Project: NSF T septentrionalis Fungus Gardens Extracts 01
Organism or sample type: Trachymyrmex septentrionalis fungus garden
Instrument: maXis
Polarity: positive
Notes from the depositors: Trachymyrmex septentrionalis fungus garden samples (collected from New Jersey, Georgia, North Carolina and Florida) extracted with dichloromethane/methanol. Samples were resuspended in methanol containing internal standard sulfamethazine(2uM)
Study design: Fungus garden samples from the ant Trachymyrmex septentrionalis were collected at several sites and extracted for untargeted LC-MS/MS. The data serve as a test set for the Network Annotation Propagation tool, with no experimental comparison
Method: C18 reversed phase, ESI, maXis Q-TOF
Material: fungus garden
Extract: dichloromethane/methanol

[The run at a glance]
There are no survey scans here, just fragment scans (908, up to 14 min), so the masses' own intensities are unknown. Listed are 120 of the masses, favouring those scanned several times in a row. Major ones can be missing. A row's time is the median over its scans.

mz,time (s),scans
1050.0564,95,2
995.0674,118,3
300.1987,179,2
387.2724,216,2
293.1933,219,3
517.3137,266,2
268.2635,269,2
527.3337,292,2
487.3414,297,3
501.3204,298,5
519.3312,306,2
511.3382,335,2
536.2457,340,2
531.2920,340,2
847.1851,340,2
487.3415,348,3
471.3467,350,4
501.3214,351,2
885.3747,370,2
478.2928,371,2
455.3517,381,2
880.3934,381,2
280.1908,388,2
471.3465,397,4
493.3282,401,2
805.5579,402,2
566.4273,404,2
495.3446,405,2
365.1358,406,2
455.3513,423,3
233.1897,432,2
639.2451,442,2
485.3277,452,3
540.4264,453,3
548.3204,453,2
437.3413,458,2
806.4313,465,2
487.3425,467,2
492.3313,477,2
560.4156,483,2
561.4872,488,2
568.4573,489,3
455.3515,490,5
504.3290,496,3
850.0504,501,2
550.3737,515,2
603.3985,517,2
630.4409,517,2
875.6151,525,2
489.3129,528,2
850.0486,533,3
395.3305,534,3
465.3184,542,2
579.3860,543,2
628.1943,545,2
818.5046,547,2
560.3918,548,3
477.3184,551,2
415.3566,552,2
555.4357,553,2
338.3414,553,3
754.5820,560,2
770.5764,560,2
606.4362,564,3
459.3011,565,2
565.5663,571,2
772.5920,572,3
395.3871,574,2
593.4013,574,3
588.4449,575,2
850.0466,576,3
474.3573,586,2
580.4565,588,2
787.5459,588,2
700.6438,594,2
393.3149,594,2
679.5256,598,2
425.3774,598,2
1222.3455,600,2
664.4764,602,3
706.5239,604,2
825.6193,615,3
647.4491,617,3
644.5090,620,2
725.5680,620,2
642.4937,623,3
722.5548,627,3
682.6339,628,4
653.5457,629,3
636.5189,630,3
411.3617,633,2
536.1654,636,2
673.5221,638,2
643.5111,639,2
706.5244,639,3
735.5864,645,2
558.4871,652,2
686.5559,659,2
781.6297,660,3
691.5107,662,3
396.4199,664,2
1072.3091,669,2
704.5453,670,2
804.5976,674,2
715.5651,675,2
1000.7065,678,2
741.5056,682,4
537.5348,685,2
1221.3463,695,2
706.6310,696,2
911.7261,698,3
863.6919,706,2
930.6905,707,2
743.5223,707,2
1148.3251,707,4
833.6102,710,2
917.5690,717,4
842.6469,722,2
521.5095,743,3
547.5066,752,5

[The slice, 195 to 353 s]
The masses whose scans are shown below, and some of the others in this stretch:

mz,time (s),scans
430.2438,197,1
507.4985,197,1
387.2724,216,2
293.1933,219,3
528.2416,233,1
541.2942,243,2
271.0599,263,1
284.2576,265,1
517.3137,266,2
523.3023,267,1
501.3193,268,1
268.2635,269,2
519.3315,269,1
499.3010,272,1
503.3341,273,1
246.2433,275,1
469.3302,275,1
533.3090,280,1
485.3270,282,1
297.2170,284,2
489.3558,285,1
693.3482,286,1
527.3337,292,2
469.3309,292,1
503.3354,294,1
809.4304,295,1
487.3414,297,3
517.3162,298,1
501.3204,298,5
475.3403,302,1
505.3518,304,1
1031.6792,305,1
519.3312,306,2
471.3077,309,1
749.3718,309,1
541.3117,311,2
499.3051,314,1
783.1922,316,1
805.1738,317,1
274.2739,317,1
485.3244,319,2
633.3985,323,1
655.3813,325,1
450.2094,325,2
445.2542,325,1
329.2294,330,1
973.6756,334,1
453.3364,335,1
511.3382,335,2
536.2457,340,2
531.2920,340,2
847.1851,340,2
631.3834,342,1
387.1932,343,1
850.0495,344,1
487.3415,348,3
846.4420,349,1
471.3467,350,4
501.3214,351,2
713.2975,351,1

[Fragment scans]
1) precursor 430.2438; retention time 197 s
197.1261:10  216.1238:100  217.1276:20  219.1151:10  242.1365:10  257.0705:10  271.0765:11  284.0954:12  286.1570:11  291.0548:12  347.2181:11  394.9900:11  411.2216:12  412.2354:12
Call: [M+H]+ of C21H35NO8; best candidate, uncertain: COC(=O)CCC(=O)OCCN1C(C)(C)CC(OC(=O)CCC(=O)OC)CC1(C)C. This scan alone may not settle the call. (p = 0.57).
Candidates for C21H35NO8 [M+H]+, with the chance of each: COC(=O)CCC(=O)OCCN1C(C)(C)CC(OC(=O)CCC(=O)OC)CC1(C)C: 57% | other: 43%
Peaks: 286.1570 = C18H22O3+• | 216.1238 = C10H18NO4+

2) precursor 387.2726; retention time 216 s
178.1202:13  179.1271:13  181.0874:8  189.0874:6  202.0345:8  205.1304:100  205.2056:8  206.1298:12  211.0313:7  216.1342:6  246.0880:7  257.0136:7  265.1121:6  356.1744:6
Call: Ion formula C20H36N4NaO2+; adduct and structure open. This scan alone may not settle the call. (p = 0.96).
Peaks: 206.1298 = C13H18O2+• | 205.1304 = C10H18N2NaO+ loss of C10H18N2O | 179.1271 = C7H16N4Na+ | 178.1202 = C9H17NNaO+

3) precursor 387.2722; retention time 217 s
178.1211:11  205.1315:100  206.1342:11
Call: Best ion formula, uncertain: C20H36N4NaO2+. This scan alone may not settle the call. (p = 0.76).
Peaks: 205.1315 = C10H18N2NaO+ loss of C10H18N2O | 178.1211 = C9H14N4+•

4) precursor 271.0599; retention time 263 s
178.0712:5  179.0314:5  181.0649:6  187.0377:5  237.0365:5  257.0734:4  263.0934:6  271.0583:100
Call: Best ion formula, uncertain: C15H11O5+.

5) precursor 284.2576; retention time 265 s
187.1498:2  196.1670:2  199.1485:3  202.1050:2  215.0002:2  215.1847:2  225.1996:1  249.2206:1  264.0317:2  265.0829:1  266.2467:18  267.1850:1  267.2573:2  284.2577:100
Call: Ion formula C17H34NO2+; adduct and structure open. (p = 0.94).
Peaks: 284.2577 = precursor | 266.2467 = C17H32NO+ loss of H2O | 249.2206 = C17H29O+ loss of H2O + NH3

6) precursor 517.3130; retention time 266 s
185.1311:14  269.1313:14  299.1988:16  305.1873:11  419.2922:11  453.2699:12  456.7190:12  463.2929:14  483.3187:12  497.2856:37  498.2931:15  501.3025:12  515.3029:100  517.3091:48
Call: Best ion formula, uncertain: C30H45O7+. This scan alone may not settle the call.

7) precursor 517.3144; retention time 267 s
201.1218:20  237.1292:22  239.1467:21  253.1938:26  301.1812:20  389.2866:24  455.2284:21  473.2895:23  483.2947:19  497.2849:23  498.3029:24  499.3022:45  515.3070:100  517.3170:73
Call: Ion formula C30H45O7+; adduct and structure open. This scan alone may not settle the call. Much of the strong signal is not assigned to this ion.

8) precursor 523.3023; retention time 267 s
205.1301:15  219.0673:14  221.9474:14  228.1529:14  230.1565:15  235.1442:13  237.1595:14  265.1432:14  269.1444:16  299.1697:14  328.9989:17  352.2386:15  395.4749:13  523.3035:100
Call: Best ion formula, uncertain: C30H44NaO6+. This ion alone may not settle the call.

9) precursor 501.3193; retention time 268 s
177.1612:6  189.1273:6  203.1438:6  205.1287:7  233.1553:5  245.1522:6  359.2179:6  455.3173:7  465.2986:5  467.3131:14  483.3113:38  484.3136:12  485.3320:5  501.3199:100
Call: Best ion formula, uncertain: C30H45O6+.

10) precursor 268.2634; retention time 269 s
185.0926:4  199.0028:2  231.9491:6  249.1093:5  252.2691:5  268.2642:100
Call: Best ion formula, uncertain: C17H34NO+.

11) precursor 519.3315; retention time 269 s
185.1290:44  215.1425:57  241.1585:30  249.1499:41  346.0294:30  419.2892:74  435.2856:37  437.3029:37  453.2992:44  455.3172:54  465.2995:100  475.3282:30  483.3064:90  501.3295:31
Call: Best ion formula, uncertain: C30H47O7+.

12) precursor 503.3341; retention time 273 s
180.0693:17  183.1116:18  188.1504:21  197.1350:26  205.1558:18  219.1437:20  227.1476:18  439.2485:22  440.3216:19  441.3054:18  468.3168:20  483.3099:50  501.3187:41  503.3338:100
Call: Best ion formula, uncertain: C30H47O6+. This scan alone may not settle the call. Much of the strong signal is not assigned to this ion.

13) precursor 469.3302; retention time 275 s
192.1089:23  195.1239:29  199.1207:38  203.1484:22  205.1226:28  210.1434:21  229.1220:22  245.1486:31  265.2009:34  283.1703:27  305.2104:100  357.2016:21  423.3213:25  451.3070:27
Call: Best ion formula, uncertain: C30H45O4+. Much of the strong signal is not assigned to this ion.

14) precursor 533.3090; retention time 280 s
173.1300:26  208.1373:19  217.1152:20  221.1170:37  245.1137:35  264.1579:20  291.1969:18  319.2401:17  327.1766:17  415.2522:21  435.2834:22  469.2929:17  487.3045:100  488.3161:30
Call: Best ion formula, uncertain: C30H45O8+. This scan alone may not settle the call. Much of the strong signal is not assigned to this ion.

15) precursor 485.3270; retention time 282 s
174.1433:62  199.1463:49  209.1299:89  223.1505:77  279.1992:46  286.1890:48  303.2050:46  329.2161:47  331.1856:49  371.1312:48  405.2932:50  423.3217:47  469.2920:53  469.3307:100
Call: Best ion formula, uncertain: C30H45O5+. This scan alone may not settle the call. Much of the strong signal is not assigned to this ion.

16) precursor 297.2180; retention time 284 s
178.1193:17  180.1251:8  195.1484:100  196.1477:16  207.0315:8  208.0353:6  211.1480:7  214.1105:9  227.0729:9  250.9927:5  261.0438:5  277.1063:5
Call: Ion C16H29N2O3+, likely [M+H]+ of C16H28N2O3; structure open. This scan alone may not settle the call. (p = 0.74).
Peaks: 195.1484 = C11H19N2O+ loss of C5H10O2

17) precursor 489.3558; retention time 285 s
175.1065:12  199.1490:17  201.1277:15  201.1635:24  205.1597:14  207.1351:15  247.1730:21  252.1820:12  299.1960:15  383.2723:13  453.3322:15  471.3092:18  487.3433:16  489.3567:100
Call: Best ion formula, uncertain: C30H49O5+.

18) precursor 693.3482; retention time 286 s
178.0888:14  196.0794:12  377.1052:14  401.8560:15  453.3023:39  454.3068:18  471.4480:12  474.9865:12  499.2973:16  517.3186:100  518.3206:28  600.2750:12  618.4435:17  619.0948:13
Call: Ion formula C36H53O13+; adduct and structure open. This scan alone may not settle the call.

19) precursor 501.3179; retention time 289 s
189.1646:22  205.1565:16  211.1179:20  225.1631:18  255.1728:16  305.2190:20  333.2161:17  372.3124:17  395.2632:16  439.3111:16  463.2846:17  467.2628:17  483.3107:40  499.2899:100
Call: Best ion formula, uncertain: C30H45O6+. This scan alone may not settle the call. Much of the strong signal is not assigned to this ion.

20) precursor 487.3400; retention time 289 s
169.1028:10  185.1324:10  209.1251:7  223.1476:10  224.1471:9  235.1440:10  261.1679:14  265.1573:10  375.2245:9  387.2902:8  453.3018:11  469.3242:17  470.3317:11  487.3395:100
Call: Best ion formula, uncertain: C30H47O5+.

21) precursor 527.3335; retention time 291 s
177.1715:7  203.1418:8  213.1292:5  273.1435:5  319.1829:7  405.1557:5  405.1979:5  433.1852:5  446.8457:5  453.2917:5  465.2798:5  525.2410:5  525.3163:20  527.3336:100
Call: Best ion formula, uncertain: C30H48NaO6+. This scan alone may not settle the call.

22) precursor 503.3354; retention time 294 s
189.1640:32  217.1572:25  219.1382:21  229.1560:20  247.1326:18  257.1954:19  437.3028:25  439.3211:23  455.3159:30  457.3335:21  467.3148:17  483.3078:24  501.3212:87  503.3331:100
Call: Losses from the precursor: 2 H2O to 467.3148, CH2O2 + H2O to 439.3211. No confident formula. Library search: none.

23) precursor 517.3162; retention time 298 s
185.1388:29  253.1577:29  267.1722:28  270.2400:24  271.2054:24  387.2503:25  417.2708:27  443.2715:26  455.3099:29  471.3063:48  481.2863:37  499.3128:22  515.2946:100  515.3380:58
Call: Best ion formula, uncertain: C30H45O7+. This scan alone may not settle the call. Much of the strong signal is not assigned to this ion.

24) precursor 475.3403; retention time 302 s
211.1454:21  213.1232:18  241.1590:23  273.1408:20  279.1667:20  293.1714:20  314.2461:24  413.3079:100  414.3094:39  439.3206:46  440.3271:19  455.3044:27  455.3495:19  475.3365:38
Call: Ion formula C29H47O5+; adduct and structure open. This scan alone may not settle the call.

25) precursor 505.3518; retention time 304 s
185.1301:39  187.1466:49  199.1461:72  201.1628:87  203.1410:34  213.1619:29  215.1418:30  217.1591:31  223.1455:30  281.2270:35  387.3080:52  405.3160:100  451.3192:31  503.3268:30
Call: Ion formula C30H49O6+; adduct and structure open. This scan alone may not settle the call.

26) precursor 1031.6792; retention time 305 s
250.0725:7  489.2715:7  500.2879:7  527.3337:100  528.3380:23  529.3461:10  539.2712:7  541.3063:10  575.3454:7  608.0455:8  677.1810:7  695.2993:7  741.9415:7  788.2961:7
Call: Best ion formula, uncertain: C60H96NaO12+. Much of the strong signal is not assigned to this ion.

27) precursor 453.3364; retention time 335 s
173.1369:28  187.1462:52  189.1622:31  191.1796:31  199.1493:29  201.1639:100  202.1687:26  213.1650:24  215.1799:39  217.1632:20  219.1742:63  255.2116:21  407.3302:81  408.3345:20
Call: Ion formula C30H45O3+; adduct and structure open. (p = 1.00).
Peaks: 407.3302 = C29H43O+ loss of CH2O2 | 255.2116 = C19H27+ loss of C11H18O3 | 219.1742 = C15H23O+ | 215.1799 = C16H23+ | 201.1639 = C15H21+ | 191.1796 = C14H23+

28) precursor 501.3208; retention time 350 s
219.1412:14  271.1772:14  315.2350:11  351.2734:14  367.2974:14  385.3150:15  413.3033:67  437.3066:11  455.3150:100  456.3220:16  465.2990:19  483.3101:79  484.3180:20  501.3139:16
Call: Ion formula C30H45O6+; adduct and structure open. (p = 0.99).
Peaks: 484.3180 = C30H44O5+• | 483.3101 = C30H43O5+ loss of H2O | 465.2990 = C30H41O4+ loss of 2 H2O | 456.3220 = C29H44O4+• | 455.3150 = C29H43O4+ loss of CH2O2 | 437.3066 = C29H41O3+ loss of CH2O2 + H2O | 413.3033 = C27H41O3+ loss of C3H4O3 | 367.2974 = C26H39O+ loss of C4H6O5 | 351.2734 = C18H39O6+ loss of C12H6

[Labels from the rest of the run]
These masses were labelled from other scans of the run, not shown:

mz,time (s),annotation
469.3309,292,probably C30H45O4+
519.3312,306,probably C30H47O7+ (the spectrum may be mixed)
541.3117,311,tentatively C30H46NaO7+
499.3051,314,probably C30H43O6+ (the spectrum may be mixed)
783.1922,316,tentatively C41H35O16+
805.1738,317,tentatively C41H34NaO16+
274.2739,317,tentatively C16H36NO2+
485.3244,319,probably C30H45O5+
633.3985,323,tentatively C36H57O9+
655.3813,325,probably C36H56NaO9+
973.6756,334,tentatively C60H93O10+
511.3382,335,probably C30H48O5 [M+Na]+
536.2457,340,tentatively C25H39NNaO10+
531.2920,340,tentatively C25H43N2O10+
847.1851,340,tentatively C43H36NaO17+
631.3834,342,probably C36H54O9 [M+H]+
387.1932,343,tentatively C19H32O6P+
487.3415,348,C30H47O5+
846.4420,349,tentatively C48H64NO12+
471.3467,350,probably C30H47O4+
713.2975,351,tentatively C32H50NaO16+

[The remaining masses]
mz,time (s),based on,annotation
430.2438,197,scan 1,"tentatively COC(=O)CCC(=O)OCCN1C(C)(C)CC(OC(=O)CCC(=O)OC)CC1(C)C, C21H35NO8 [M+H]+, usually a lab contaminant"
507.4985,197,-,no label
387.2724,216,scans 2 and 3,probably C20H36N4NaO2+
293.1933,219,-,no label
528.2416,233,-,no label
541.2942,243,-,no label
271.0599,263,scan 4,tentatively C15H11O5+
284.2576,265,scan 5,C17H34NO2+
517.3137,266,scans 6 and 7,tentatively C30H45O7+
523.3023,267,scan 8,tentatively C30H44NaO6+
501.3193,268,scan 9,tentatively C30H45O6+
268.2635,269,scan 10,tentatively C17H34NO+
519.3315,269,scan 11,tentatively C30H47O7+
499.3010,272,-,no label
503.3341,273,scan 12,tentatively C30H47O6+ (the spectrum may be mixed)
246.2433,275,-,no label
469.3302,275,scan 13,tentatively C30H45O4+ (the spectrum may be mixed)
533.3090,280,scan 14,tentatively C30H45O8+ (the spectrum may be mixed)
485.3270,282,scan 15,tentatively C30H45O5+ (the spectrum may be mixed)
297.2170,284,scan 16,probably C16H28N2O3 [M+H]+
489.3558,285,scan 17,tentatively C30H49O5+
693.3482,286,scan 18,probably C36H53O13+
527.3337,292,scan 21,tentatively C30H48NaO6+
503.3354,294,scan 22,no label
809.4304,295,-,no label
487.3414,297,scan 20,tentatively C30H47O5+
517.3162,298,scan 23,tentatively C30H45O7+ (the spectrum may be mixed)
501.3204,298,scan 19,tentatively C30H45O6+ (the spectrum may be mixed)
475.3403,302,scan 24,probably C29H47O5+
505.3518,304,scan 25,probably C30H49O6+
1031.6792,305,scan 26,tentatively C60H96NaO12+ (the spectrum may be mixed)
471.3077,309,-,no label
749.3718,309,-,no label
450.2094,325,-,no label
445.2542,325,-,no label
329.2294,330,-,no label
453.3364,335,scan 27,C30H45O3+
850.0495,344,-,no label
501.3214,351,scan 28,C30H45O6+